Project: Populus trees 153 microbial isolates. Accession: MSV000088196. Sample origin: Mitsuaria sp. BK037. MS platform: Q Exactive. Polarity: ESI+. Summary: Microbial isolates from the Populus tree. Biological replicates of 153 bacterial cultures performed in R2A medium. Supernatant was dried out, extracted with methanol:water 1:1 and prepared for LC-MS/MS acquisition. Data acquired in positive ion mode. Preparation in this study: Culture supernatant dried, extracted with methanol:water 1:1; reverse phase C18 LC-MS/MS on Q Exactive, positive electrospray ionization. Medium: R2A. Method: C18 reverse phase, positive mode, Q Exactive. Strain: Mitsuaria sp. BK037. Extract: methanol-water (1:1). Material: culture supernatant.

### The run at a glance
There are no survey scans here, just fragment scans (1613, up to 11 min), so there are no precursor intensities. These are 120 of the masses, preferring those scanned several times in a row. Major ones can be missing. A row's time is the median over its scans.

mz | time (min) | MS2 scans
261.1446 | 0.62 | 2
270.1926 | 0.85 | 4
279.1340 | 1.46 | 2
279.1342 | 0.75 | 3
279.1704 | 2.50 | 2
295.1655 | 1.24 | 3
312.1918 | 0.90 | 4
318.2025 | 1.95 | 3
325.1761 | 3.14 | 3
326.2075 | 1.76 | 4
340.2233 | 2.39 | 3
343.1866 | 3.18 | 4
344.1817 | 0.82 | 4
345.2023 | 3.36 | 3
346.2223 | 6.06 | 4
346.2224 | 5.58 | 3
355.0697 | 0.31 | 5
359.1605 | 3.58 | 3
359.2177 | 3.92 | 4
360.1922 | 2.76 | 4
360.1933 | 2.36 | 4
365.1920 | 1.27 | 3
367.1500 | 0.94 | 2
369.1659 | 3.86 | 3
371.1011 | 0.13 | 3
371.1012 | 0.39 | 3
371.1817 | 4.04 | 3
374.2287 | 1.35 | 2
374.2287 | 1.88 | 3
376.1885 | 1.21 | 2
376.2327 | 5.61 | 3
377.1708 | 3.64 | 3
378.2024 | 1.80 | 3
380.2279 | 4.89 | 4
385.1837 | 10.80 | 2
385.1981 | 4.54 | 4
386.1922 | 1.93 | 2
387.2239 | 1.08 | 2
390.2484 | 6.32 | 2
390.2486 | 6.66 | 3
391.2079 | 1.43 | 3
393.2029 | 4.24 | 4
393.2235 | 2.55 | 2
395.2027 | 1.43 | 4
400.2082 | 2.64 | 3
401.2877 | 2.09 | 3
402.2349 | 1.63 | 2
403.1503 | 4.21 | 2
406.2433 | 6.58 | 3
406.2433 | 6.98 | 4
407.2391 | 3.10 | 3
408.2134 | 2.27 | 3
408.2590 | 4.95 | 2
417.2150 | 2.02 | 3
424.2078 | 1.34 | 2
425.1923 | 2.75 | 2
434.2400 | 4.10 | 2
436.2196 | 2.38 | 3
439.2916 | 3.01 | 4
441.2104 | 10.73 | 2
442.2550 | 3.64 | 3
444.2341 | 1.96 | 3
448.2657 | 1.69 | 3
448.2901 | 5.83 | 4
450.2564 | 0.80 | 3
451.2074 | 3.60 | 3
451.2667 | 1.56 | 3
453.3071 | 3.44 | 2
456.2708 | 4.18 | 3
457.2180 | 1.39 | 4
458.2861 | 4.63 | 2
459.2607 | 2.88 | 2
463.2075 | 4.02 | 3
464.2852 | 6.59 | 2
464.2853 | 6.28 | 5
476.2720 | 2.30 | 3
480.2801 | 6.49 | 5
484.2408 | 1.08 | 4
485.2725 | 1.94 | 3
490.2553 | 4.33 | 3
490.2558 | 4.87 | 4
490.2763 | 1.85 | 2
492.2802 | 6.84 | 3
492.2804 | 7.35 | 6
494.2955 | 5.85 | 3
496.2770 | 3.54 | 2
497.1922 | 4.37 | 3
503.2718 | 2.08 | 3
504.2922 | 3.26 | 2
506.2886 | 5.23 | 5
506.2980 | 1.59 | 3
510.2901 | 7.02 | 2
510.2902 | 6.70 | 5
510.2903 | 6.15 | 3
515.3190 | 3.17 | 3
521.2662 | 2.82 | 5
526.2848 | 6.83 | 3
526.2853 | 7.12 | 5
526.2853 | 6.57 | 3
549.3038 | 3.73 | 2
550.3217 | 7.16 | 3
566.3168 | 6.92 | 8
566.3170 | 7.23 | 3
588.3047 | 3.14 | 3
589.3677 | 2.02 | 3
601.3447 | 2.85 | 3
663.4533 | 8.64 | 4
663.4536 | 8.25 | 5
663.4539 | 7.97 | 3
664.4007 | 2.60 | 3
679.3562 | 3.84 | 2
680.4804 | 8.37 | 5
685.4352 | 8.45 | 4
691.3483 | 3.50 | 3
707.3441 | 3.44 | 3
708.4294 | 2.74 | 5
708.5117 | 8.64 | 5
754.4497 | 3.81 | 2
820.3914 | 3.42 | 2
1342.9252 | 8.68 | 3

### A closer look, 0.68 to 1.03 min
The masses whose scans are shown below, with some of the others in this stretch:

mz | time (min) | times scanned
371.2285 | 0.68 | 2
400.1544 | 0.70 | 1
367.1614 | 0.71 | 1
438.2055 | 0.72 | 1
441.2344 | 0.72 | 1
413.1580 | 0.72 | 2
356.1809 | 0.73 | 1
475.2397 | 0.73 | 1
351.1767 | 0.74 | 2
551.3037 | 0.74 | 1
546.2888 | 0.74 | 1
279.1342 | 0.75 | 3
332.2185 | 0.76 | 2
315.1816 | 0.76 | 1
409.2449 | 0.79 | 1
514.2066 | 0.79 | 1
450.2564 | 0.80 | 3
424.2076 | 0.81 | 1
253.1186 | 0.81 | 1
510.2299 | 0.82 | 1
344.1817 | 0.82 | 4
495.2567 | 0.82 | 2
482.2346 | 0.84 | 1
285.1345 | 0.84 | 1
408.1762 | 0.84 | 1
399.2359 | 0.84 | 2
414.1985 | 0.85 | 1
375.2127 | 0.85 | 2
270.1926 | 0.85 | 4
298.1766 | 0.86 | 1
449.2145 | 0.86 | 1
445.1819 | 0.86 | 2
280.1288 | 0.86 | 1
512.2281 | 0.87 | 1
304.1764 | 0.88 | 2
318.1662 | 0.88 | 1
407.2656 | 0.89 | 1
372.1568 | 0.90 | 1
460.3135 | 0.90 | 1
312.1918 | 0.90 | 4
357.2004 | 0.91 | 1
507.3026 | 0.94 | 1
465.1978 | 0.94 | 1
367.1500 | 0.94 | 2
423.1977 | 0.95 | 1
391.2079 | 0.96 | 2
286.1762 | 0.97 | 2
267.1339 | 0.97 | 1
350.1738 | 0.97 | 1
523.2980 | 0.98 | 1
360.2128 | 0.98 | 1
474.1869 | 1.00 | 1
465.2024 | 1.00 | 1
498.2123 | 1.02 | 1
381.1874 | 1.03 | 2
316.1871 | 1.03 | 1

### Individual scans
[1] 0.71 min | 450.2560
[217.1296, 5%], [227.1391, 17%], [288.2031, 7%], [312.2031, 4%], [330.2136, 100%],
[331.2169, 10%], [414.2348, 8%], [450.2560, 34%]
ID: Unknown.

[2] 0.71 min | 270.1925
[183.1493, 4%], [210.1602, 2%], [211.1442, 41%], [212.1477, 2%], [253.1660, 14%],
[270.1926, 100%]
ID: Likely formula C12H23N5O2 ([M+H]+, ion C12H24N5O2+). Estimated probability 0.99. Likely class: Carboxylic acids and derivatives.
Candidates for C12H23N5O2 [M+H]+, with the chance of each: cyclo(L-Leu-Arg), CC(C)CC1NC(=O)C(CCCNC(=N)N)NC1=O (42%); CCC(C)C1NC(=O)C(CCCNC(=N)N)NC1=O (in silico) (4%); something else (54%)
Fragment ions: m/z 183.1493 C10H19N2O+ (C2H5N3O lost); m/z 210.1602 C11H20N3O+ (CH4N2O lost); m/z 211.1442 C11H19N2O2+ (CH5N3 lost); m/z 253.1660 C12H21N4O2+ (NH3 lost); m/z 270.1926 C12H24N5O2+ precursor

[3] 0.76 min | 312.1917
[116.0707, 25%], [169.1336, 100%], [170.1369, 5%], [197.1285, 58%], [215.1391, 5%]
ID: Ion formula C15H26N3O4+; adduct and structure open. Estimated probability 1.00. Likely class: Carboxylic acids and derivatives.
Fragment ions: m/z 116.0707 C5H10NO2+ (C10H16N2O2 lost); m/z 169.1336 C9H17N2O+ (C6H9NO3 lost); m/z 197.1285 C10H17N2O2+ (C5H9NO2 lost); m/z 215.1391 C10H19N2O3+ (C5H7NO lost)

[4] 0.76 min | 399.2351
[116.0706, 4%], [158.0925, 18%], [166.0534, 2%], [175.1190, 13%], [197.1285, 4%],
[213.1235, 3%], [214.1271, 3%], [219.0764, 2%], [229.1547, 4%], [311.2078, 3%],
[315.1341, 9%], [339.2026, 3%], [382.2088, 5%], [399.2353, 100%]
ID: Likely formula C17H30N6O5 ([M+H]+, ion C17H31N6O5+). A better scan would help confirm this. Estimated probability 0.91.
Fragment ions: m/z 116.0706 C5H10NO2+; m/z 158.0925 C6H12N3O2+; m/z 166.0534 C11H6N2+•; m/z 175.1190 C6H15N4O2+; m/z 197.1285 C10H17N2O2+; m/z 213.1235 C10H17N2O3+ (C7H14N4O2 lost); m/z 219.0764 C11H11N2O3+; m/z 229.1547 C11H21N2O3+ (C6H10N4O2 lost); m/z 311.2078 C15H27N4O3+ (C2H4N2O2 lost); m/z 339.2026 C16H27N4O4+ (CH4N2O lost); m/z 382.2088 C17H28N5O5+ (NH3 lost); m/z 399.2353 C17H31N6O5+ precursor

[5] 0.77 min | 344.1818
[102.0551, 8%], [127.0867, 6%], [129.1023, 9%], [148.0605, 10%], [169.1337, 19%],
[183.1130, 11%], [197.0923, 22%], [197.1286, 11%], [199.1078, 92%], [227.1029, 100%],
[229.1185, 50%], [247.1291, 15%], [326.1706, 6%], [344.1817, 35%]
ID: Likely formula C15H25N3O6 ([M+H]+, ion C15H26N3O6+). Estimated probability 1.00. Likely class: Carboxylic acids and derivatives.
Candidates for C15H25N3O6 [M+H]+, with the chance of each: Pro-Glu-Val, CC(C)C(NC(=O)C(CCC(=O)O)NC(=O)C1CCCN1)C(=O)O (43%); something else (57%)
Fragment ions: m/z 102.0551 C4H8NO2+; m/z 127.0867 C6H11N2O+; m/z 148.0605 C5H10NO4+ (C10H16N2O2 lost); m/z 169.1337 C9H17N2O+ (C6H9NO5 lost); m/z 183.1130 C9H15N2O2+ (C6H11NO4 lost); m/z 197.0923 C9H13N2O3+ (C6H13NO3 lost); m/z 197.1286 C10H17N2O2+ (C5H9NO4 lost); m/z 199.1078 C9H15N2O3+ (C6H11NO3 lost); m/z 227.1029 C10H15N2O4+ (C5H11NO2 lost); m/z 229.1185 C10H17N2O4+ (C5H9NO2 lost); m/z 247.1291 C10H19N2O5+ (C5H7NO lost); m/z 326.1706 C15H24N3O5+ (H2O lost); m/z 344.1817 C15H26N3O6+ precursor

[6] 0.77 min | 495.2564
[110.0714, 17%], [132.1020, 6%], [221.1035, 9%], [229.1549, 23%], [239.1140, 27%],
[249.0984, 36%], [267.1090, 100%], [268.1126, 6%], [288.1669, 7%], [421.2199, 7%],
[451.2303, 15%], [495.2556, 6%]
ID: Likely formula C22H34N6O7 ([M+H]+, ion C22H35N6O7+). Estimated probability 0.99. Likely class: Polypeptides.
Fragment ions: m/z 110.0714 C5H8N3+; m/z 132.1020 C6H14NO2+; m/z 221.1035 C10H13N4O2+; m/z 229.1549 C11H21N2O3+; m/z 239.1140 C10H15N4O3+; m/z 249.0984 C11H13N4O3+; m/z 267.1090 C11H15N4O4+; m/z 288.1669 C11H22N5O4+; m/z 421.2199 C19H29N6O5+ (C3H6O2 lost); m/z 451.2303 C20H31N6O6+ (C2H4O lost); m/z 495.2556 C22H35N6O7+ precursor

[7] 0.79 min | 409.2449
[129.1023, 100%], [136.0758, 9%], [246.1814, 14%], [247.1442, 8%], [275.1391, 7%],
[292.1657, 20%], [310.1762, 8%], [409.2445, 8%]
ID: [M+H]+ of C20H32N4O5; a weak lead is Tyr-Lys-Val, CC(C)C(NC(=O)C(CCCCN)NC(=O)C(N)Cc1ccc(O)cc1)C(=O)O or something close to it. Estimated probability 0.52.
Fragment ions: m/z 136.0758 C8H10NO+; m/z 246.1814 C11H24N3O3+ (C9H9NO2 lost); m/z 247.1442 C14H19N2O2+ (C6H14N2O3 lost); m/z 275.1391 C15H19N2O3+ (C5H14N2O2 lost); m/z 292.1657 C15H22N3O3+ (C5H11NO2 lost); m/z 310.1762 C15H24N3O4+ (C5H9NO lost); m/z 409.2445 C20H33N4O5+ precursor

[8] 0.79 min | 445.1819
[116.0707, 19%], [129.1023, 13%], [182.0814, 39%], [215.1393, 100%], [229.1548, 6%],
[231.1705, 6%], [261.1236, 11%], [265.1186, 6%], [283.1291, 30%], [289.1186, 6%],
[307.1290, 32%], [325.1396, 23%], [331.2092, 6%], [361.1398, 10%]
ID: Likely formula C19H28N2O10 ([M+H]+, ion C19H29N2O10+). Estimated probability 0.96. Likely class: Carboxylic acids and derivatives.
Fragment ions: m/z 116.0707 C5H10NO2+; m/z 182.0814 C9H12NO3+; m/z 215.1393 C10H19N2O3+; m/z 229.1548 C11H21N2O3+; m/z 231.1705 C11H23N2O3+; m/z 261.1236 C14H17N2O3+ (C5H12O7 lost); m/z 265.1186 C13H17N2O4+ (C6H12O6 lost); m/z 283.1291 C13H19N2O5+ (C6H10O5 lost); m/z 307.1290 C15H19N2O5+ (C4H10O5 lost); m/z 325.1396 C15H21N2O6+ (C4H8O4 lost); m/z 361.1398 C18H21N2O6+

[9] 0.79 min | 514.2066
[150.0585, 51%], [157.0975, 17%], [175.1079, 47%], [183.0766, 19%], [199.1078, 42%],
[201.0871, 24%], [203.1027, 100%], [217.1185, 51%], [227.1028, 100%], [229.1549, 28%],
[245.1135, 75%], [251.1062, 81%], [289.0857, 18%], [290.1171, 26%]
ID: Ion formula probably C19H36N3O11S+. Estimated probability 0.53.
Fragment ions: m/z 150.0585 C5H12NO2S+; m/z 157.0975 C7H13N2O2+; m/z 175.1079 C7H15N2O3+; m/z 183.0766 C8H11N2O3+; m/z 199.1078 C9H15N2O3+; m/z 201.0871 C8H13N2O4+; m/z 203.1027 C8H15N2O4+; m/z 217.1185 C9H17N2O4+; m/z 227.1028 C10H15N2O4+; m/z 229.1549 C11H21N2O3+; m/z 245.1135 C10H17N2O5+; m/z 289.0857 C11H17N2O5S+; m/z 290.1171 C11H20N3O4S+

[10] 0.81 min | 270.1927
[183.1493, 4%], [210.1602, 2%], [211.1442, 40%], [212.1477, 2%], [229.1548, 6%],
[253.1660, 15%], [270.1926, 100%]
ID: Likely formula C12H23N5O2 ([M+H]+, ion C12H24N5O2+). Estimated probability 0.99.
Candidates for C12H23N5O2 [M+H]+, with the chance of each: cyclo(L-Leu-Arg), CC(C)CC1NC(=O)C(CCCNC(=N)N)NC1=O (42%); CCC(C)C1NC(=O)C(CCCNC(=N)N)NC1=O (in silico) (4%); something else (54%)
Fragment ions: m/z 183.1493 C10H19N2O+ (C2H5N3O lost); m/z 210.1602 C11H20N3O+ (CH4N2O lost); m/z 211.1442 C11H19N2O2+ (CH5N3 lost); m/z 253.1660 C12H21N4O2+ (NH3 lost); m/z 270.1926 C12H24N5O2+ precursor

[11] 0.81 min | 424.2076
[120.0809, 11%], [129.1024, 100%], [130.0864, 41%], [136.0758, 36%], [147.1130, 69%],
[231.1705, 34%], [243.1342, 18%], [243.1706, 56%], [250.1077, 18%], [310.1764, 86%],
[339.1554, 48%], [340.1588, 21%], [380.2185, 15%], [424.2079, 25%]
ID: [M+H]+ of C20H29N3O7; a weak lead is NCCCCCC(=O)NC(Cc1ccc(O)cc1)C(=O)NC(CCC(=O)O)C(=O)O or something close to it. Estimated probability 0.50. Likely class: Carboxylic acids and derivatives.
Fragment ions: m/z 130.0864 C6H12NO2+; m/z 136.0758 C8H10NO+; m/z 147.1130 C6H15N2O2+; m/z 231.1705 C11H23N2O3+ (C9H7NO4 lost); m/z 243.1342 C11H19N2O4+ (C9H11NO3 lost); m/z 243.1706 C12H23N2O3+ (C8H7NO4 lost); m/z 250.1077 C13H16NO4+ (C7H14N2O3 lost); m/z 310.1764 C15H24N3O4+ (C5H6O3 lost); m/z 339.1554 C16H23N2O6+ (C4H7NO lost); m/z 380.2185 C19H30N3O5+ (CO2 lost); m/z 424.2079 C20H30N3O7+ precursor

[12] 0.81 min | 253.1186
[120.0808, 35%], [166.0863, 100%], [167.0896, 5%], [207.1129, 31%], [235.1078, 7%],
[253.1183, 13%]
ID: [M+H]+ of C12H16N2O4. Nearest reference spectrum Ser-phe, NC(CO)C(=O)NC(Cc1ccccc1)C(=O)O; the fit is partial, so an isomer is as likely. Compound class: Carboxylic acids and derivatives.
Fragment ions: m/z 166.0863 C9H12NO2+ (C3H5NO2 lost); m/z 207.1129 C11H15N2O2+ (CH2O2 lost); m/z 235.1078 C12H15N2O3+ (H2O lost); m/z 253.1183 C12H17N2O4+ precursor

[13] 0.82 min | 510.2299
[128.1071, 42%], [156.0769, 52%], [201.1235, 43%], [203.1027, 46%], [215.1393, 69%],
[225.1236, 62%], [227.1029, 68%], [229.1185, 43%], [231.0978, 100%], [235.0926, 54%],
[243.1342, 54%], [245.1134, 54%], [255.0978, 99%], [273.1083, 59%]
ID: Ion formula probably C20H36N3O12+. Estimated probability 0.64.
Fragment ions: m/z 128.1071 C7H14NO+; m/z 156.0769 C6H10N3O2+; m/z 201.1235 C9H17N2O3+; m/z 203.1027 C8H15N2O4+; m/z 215.1393 C10H19N2O3+; m/z 225.1236 C11H17N2O3+; m/z 227.1029 C10H15N2O4+; m/z 229.1185 C10H17N2O4+; m/z 231.0978 C9H15N2O5+; m/z 235.0926 C8H15N2O6+; m/z 243.1342 C11H19N2O4+; m/z 245.1134 C10H17N2O5+; m/z 255.0978 C11H15N2O5+; m/z 273.1083 C11H17N2O6+

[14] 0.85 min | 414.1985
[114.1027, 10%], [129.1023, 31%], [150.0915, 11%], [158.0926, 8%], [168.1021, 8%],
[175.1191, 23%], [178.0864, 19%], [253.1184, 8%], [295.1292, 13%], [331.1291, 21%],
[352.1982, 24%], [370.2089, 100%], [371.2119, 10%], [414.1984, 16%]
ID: Tentative formulas, best first: C17H28N5O7+ 0.22. Neutral losses: CO2 to 370.2089. Low-mass fragments fit 158.0926 C6H12N3O2+, 150.0915 C9H12NO+, 114.1027 C5H12N3+.

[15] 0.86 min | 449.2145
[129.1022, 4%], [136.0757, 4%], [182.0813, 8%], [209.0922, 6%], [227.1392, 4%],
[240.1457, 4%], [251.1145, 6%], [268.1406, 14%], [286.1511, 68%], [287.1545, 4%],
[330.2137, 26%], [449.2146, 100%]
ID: Likely formula C20H28N6O6 ([M+H]+, ion C20H29N6O6+). Estimated probability 0.95.
Fragment ions: m/z 136.0757 C8H10NO+; m/z 182.0813 C9H12NO3+; m/z 209.0922 C10H13N2O3+; m/z 227.1392 C11H19N2O3+; m/z 240.1457 C10H18N5O2+; m/z 251.1145 C11H15N4O3+ (C9H14N2O3 lost); m/z 268.1406 C11H18N5O3+ (C9H11NO3 lost); m/z 286.1511 C11H20N5O4+ (C9H9NO2 lost); m/z 449.2146 C20H29N6O6+ precursor

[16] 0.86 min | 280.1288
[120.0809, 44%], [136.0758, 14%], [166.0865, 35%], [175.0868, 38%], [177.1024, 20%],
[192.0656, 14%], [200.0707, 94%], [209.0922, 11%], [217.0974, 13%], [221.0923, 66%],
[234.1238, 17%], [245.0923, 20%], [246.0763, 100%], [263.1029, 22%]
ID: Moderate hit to asparaginyl-phenylalanine, NC(=O)CC(N)C(=O)NC(Cc1ccccc1)C(=O)O; C13H17N3O4 as [M+H]+. The formula is firmer than the structure. Class: Carboxylic acids and derivatives.
Fragment ions: m/z 166.0865 C9H12NO2+ (C4H6N2O2 lost); m/z 175.0868 C10H11N2O+ (C3H7NO3 lost); m/z 177.1024 C10H13N2O+ (C3H5NO3 lost); m/z 200.0707 C12H10NO2+; m/z 217.0974 C12H13N2O2+ (CH5NO2 lost); m/z 221.0923 C11H13N2O3+ (C2H5NO lost); m/z 234.1238 C12H16N3O2+ (CH2O2 lost); m/z 245.0923 C13H13N2O3+ (H2O + NH3 lost); m/z 263.1029 C13H15N2O4+ (NH3 lost)

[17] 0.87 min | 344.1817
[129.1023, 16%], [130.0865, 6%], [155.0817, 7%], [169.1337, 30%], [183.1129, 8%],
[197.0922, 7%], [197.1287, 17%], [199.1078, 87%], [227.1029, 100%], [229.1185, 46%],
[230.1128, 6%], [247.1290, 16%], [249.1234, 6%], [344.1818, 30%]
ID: Likely formula C15H25N3O6 ([M+H]+, ion C15H26N3O6+). Estimated probability 0.98. Likely class: Carboxylic acids and derivatives.
Candidates for C15H25N3O6 [M+H]+, with the chance of each: Pro-Glu-Val, CC(C)C(NC(=O)C(CCC(=O)O)NC(=O)C1CCCN1)C(=O)O (43%); something else (57%)
Fragment ions: m/z 130.0865 C6H12NO2+; m/z 155.0817 C7H11N2O2+ (C8H15NO4 lost); m/z 169.1337 C9H17N2O+ (C6H9NO5 lost); m/z 183.1129 C9H15N2O2+ (C6H11NO4 lost); m/z 197.0922 C9H13N2O3+ (C6H13NO3 lost); m/z 197.1287 C10H17N2O2+ (C5H9NO4 lost); m/z 199.1078 C9H15N2O3+ (C6H11NO3 lost); m/z 227.1029 C10H15N2O4+ (C5H11NO2 lost); m/z 229.1185 C10H17N2O4+ (C5H9NO2 lost); m/z 230.1128 C9H16N3O4+ (C6H10O2 lost); m/z 247.1290 C10H19N2O5+ (C5H7NO lost); m/z 249.1234 C13H17N2O3+; m/z 344.1818 C15H26N3O6+ precursor

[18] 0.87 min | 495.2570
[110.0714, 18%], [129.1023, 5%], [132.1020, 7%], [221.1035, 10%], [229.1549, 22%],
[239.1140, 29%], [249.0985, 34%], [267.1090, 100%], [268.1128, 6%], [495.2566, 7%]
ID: Ion formula C22H35N6O7+; adduct and structure open. Estimated probability 1.00. Likely class: Polypeptides.
Fragment ions: m/z 110.0714 C5H8N3+; m/z 132.1020 C6H14NO2+; m/z 221.1035 C10H13N4O2+; m/z 229.1549 C11H21N2O3+; m/z 239.1140 C10H15N4O3+; m/z 249.0985 C11H13N4O3+; m/z 267.1090 C11H15N4O4+; m/z 495.2566 C22H35N6O7+ precursor

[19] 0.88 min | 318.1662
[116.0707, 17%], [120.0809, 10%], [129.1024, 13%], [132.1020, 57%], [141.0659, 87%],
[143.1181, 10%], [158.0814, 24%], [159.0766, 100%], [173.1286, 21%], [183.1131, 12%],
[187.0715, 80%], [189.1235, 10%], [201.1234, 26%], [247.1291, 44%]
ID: Likely formula C13H23N3O6 ([M+H]+, ion C13H24N3O6+). Estimated probability 0.99.
Fragment ions: m/z 116.0707 C5H10NO2+; m/z 132.1020 C6H14NO2+ (C7H10N2O4 lost); m/z 141.0659 C6H9N2O2+ (C7H15NO4 lost); m/z 143.1181 C7H15N2O+ (C6H9NO5 lost); m/z 158.0814 C7H12NO3+ (C6H12N2O3 lost); m/z 159.0766 C6H11N2O3+ (C7H13NO3 lost); m/z 173.1286 C8H17N2O2+ (C5H7NO4 lost); m/z 183.1131 C9H15N2O2+ (C4H9NO4 lost); m/z 187.0715 C7H11N2O4+ (C6H13NO2 lost); m/z 189.1235 C8H17N2O3+ (C5H7NO3 lost); m/z 201.1234 C9H17N2O3+ (C4H7NO3 lost); m/z 247.1291 C10H19N2O5+ (C3H5NO lost)

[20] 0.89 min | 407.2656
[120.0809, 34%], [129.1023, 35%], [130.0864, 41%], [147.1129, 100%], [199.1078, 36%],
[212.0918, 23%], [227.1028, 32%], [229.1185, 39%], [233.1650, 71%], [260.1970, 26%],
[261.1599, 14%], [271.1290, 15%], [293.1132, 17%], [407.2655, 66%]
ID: [M+H]+ of C21H34N4O4; a weak lead is FIK, CCC(C)C(NC(=O)C(N)Cc1ccccc1)C(=O)NC(CCCCN)C(=O)O or something close to it. Estimated probability 0.52. Likely class: Polypeptides.
Fragment ions: m/z 130.0864 C6H12NO2+; m/z 147.1129 C6H15N2O2+; m/z 199.1078 C9H15N2O3+; m/z 212.0918 C10H14NO4+ (C11H21N3 lost); m/z 227.1028 C10H15N2O4+ (C11H20N2 lost); m/z 229.1185 C10H17N2O4+ (C11H18N2 lost); m/z 233.1650 C14H21N2O+ (C7H14N2O3 lost); m/z 260.1970 C12H26N3O3+ (C9H9NO lost); m/z 261.1599 C15H21N2O2+ (C6H14N2O2 lost); m/z 407.2655 C21H35N4O4+ precursor

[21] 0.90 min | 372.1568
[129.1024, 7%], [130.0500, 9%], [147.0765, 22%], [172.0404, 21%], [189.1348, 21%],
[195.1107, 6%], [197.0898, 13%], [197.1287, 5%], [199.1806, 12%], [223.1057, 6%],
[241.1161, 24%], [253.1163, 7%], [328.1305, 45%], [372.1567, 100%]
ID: Likely formula C14H27N3O5S ([M+Na]+, ion C14H27N3NaO5S+). This ion alone may not settle the call. Estimated probability 0.72.
Fragment ions: m/z 130.0500 C5H8NO3+; m/z 147.0765 C5H11N2O3+; m/z 195.1107 C8H16N2NaO2+ (C6H11NO3S lost); m/z 197.0898 C7H14N2NaO3+ (C7H13NO2S lost); m/z 197.1287 C10H17N2O2+ (C4H10NNaO3S lost); m/z 199.1806 C11H23N2O+ (C3H4NNaO4S lost); m/z 223.1057 C9H16N2NaO3+ (C5H11NO2S lost); m/z 241.1161 C9H18N2NaO4+ (C5H9NOS lost); m/z 253.1163 C10H18N2NaO4+ (C4H9NOS lost); m/z 328.1305 C12H23N3NaO4S+ (C2H4O lost); m/z 372.1567 C14H27N3NaO5S+ precursor

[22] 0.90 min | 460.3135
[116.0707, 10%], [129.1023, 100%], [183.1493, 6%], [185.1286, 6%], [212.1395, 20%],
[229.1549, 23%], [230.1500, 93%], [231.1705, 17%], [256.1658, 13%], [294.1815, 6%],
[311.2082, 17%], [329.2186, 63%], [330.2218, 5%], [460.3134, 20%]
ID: Likely formula C21H41N5O6 ([M+H]+, ion C21H42N5O6+). Estimated probability 0.98.
Fragment ions: m/z 116.0707 C5H10NO2+; m/z 183.1493 C10H19N2O+; m/z 185.1286 C9H17N2O2+; m/z 212.1395 C10H18N3O2+; m/z 229.1549 C11H21N2O3+; m/z 230.1500 C10H20N3O3+; m/z 231.1705 C11H23N2O3+; m/z 256.1658 C12H22N3O3+; m/z 311.2082 C15H27N4O3+ (C6H15NO3 lost); m/z 329.2186 C15H29N4O4+ (C6H13NO2 lost); m/z 460.3134 C21H42N5O6+ precursor

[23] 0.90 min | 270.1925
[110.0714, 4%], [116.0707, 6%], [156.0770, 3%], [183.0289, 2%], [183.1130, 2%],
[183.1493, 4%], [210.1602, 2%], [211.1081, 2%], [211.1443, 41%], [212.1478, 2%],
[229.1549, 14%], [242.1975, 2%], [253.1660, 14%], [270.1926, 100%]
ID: Likely formula C12H23N5O2 ([M+H]+, ion C12H24N5O2+). Estimated probability 0.95. Likely class: Carboxylic acids and derivatives.
Candidates for C12H23N5O2 [M+H]+, with the chance of each: cyclo(L-Leu-Arg), CC(C)CC1NC(=O)C(CCCNC(=N)N)NC1=O (42%); CCC(C)C1NC(=O)C(CCCNC(=N)N)NC1=O (in silico) (4%); something else (54%)
Fragment ions: m/z 110.0714 C5H8N3+ (C7H16N2O2 lost); m/z 116.0707 C5H10NO2+ (C7H14N4 lost); m/z 156.0770 C6H10N3O2+ (C6H14N2 lost); m/z 183.1130 C9H15N2O2+ (C3H9N3 lost); m/z 183.1493 C10H19N2O+ (C2H5N3O lost); m/z 210.1602 C11H20N3O+ (CH4N2O lost); m/z 211.1443 C11H19N2O2+ (CH5N3 lost); m/z 242.1975 C11H24N5O+ (CO lost); m/z 253.1660 C12H21N4O2+ (NH3 lost); m/z 270.1926 C12H24N5O2+ precursor

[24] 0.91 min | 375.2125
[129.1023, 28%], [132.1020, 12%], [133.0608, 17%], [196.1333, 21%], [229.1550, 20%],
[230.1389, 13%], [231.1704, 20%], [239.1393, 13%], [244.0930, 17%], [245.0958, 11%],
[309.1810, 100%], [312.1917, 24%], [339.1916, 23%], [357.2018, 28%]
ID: Likely formula C17H30N2O7 ([M+H]+, ion C17H31N2O7+). Estimated probability 0.77.
Fragment ions: m/z 132.1020 C6H14NO2+; m/z 133.0608 C4H9N2O3+; m/z 196.1333 C11H18NO2+ (C6H13NO5 lost); m/z 229.1550 C11H21N2O3+ (C6H10O4 lost); m/z 230.1389 C11H20NO4+ (C6H11NO3 lost); m/z 231.1704 C11H23N2O3+ (C6H8O4 lost); m/z 239.1393 C12H19N2O3+ (C5H12O4 lost); m/z 309.1810 C16H25N2O4+; m/z 339.1916 C17H27N2O5+ (2 H2O lost); m/z 357.2018 C17H29N2O6+ (H2O lost)

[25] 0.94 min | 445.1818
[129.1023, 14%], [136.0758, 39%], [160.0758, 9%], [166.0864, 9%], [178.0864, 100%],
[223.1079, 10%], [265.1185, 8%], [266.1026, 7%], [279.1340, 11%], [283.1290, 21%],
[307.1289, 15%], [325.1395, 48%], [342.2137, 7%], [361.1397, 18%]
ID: Likely formula C19H28N2O10 ([M+H]+, ion C19H29N2O10+). Estimated probability 0.85.
Fragment ions: m/z 136.0758 C8H10NO+; m/z 160.0758 C10H10NO+; m/z 166.0864 C9H12NO2+; m/z 178.0864 C10H12NO2+; m/z 223.1079 C11H15N2O3+; m/z 265.1185 C13H17N2O4+ (C6H12O6 lost); m/z 266.1026 C13H16NO5+ (C6H13NO5 lost); m/z 279.1340 C14H19N2O4+ (C5H10O6 lost); m/z 283.1290 C13H19N2O5+ (C6H10O5 lost); m/z 307.1289 C15H19N2O5+ (C4H10O5 lost); m/z 325.1395 C15H21N2O6+ (C4H8O4 lost); m/z 361.1397 C18H21N2O6+

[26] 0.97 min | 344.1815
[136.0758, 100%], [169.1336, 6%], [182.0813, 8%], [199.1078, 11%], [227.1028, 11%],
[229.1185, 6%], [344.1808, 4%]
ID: Likely formula C15H25N3O6 ([M+H]+, ion C15H26N3O6+). Estimated probability 0.96.
Fragment ions: m/z 136.0758 C8H10NO+; m/z 169.1336 C9H17N2O+ (C6H9NO5 lost); m/z 182.0813 C9H12NO3+ (C6H14N2O3 lost); m/z 199.1078 C9H15N2O3+ (C6H11NO3 lost); m/z 227.1028 C10H15N2O4+ (C5H11NO2 lost); m/z 229.1185 C10H17N2O4+ (C5H9NO2 lost); m/z 344.1808 C15H26N3O6+ precursor

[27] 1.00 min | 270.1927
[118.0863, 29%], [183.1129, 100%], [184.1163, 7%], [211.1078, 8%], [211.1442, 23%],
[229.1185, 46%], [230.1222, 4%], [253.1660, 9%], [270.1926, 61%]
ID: Likely formula C12H23N5O2 ([M+H]+, ion C12H24N5O2+). Estimated probability 0.96. Likely class: Carboxylic acids and derivatives.
Candidates for C12H23N5O2 [M+H]+, with the chance of each: cyclo(L-Leu-Arg), CC(C)CC1NC(=O)C(CCCNC(=N)N)NC1=O (50%); CCC(C)C1NC(=O)C(CCCNC(=N)N)NC1=O (in silico) (6%); something else (44%)
Fragment ions: m/z 118.0863 C5H12NO2+ (C7H12N4 lost); m/z 183.1129 C9H15N2O2+ (C3H9N3 lost); m/z 211.1442 C11H19N2O2+ (CH5N3 lost); m/z 253.1660 C12H21N4O2+ (NH3 lost); m/z 270.1926 C12H24N5O2+ precursor

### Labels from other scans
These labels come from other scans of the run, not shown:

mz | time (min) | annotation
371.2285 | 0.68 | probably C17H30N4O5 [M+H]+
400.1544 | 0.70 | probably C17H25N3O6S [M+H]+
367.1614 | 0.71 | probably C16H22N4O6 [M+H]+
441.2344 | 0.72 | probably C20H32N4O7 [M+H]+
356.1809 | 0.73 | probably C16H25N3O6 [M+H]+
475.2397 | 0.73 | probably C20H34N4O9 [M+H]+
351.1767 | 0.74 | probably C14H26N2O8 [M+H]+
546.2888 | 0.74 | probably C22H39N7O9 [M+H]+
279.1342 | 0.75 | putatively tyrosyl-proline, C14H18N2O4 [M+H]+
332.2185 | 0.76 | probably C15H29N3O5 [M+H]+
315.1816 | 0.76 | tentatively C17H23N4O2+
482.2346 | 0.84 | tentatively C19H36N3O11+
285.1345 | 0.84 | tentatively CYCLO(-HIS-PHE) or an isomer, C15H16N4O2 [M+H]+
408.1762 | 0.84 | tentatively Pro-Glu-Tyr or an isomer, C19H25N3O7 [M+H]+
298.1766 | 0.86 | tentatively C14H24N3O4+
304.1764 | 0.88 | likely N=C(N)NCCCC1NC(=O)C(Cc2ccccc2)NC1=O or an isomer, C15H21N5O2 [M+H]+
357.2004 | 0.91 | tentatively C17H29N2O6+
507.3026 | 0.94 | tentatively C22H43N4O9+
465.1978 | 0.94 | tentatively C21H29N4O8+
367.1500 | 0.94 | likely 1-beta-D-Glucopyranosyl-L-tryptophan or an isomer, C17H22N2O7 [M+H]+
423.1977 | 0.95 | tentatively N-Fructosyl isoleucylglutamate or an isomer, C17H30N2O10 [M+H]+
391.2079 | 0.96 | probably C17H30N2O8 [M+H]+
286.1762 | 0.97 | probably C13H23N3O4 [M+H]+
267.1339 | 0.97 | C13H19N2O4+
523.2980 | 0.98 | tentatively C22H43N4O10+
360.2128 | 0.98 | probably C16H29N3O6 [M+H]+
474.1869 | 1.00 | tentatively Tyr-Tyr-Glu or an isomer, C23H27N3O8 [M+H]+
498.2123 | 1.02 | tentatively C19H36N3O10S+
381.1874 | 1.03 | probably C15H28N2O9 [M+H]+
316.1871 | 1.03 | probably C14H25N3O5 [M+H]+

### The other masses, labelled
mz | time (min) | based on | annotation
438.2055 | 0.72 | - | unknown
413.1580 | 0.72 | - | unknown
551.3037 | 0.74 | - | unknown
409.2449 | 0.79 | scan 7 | tentatively Tyr-Lys-Val or an isomer, C20H32N4O5 [M+H]+
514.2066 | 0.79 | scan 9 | tentatively C19H36N3O11S+
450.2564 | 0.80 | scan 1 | unknown
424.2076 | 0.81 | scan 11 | tentatively NCCCCCC(=O)NC(Cc1ccc(O)cc1)C(=O)NC(CCC(=O)O)C(=O)O or an isomer, C20H29N3O7 [M+H]+
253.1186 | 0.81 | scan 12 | tentatively Ser-phe or an isomer, C12H16N2O4 [M+H]+
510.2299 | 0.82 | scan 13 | tentatively C20H36N3O12+
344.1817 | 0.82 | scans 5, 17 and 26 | probably C15H25N3O6 [M+H]+
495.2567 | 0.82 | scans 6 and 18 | probably C22H34N6O7 [M+H]+
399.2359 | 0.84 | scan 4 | probably C17H30N6O5 [M+H]+
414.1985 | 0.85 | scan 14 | unknown
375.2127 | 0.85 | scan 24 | probably C17H30N2O7 [M+H]+
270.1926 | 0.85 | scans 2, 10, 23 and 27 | probably C12H23N5O2 [M+H]+
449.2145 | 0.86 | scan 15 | probably C20H28N6O6 [M+H]+
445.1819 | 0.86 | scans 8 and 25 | probably C19H28N2O10 [M+H]+
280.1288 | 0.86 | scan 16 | tentatively asparaginyl-phenylalanine or an isomer, C13H17N3O4 [M+H]+
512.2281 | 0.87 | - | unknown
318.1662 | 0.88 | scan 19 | probably C13H23N3O6 [M+H]+
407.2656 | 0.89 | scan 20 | tentatively FIK or an isomer, C21H34N4O4 [M+H]+
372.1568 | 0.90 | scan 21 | probably C14H27N3O5S [M+Na]+
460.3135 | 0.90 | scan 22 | probably C21H41N5O6 [M+H]+
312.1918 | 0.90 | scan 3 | C15H26N3O4+
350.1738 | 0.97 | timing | probably [M+H]+ of the molecule that gives 372.1568 (C14H27N3O5S)
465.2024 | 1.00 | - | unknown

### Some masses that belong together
- At 0.90 min, 2 masses probably come from one molecule, C14H27N3O5S: 372.1568 [M+Na]+ and 350.1738 [M+H]+.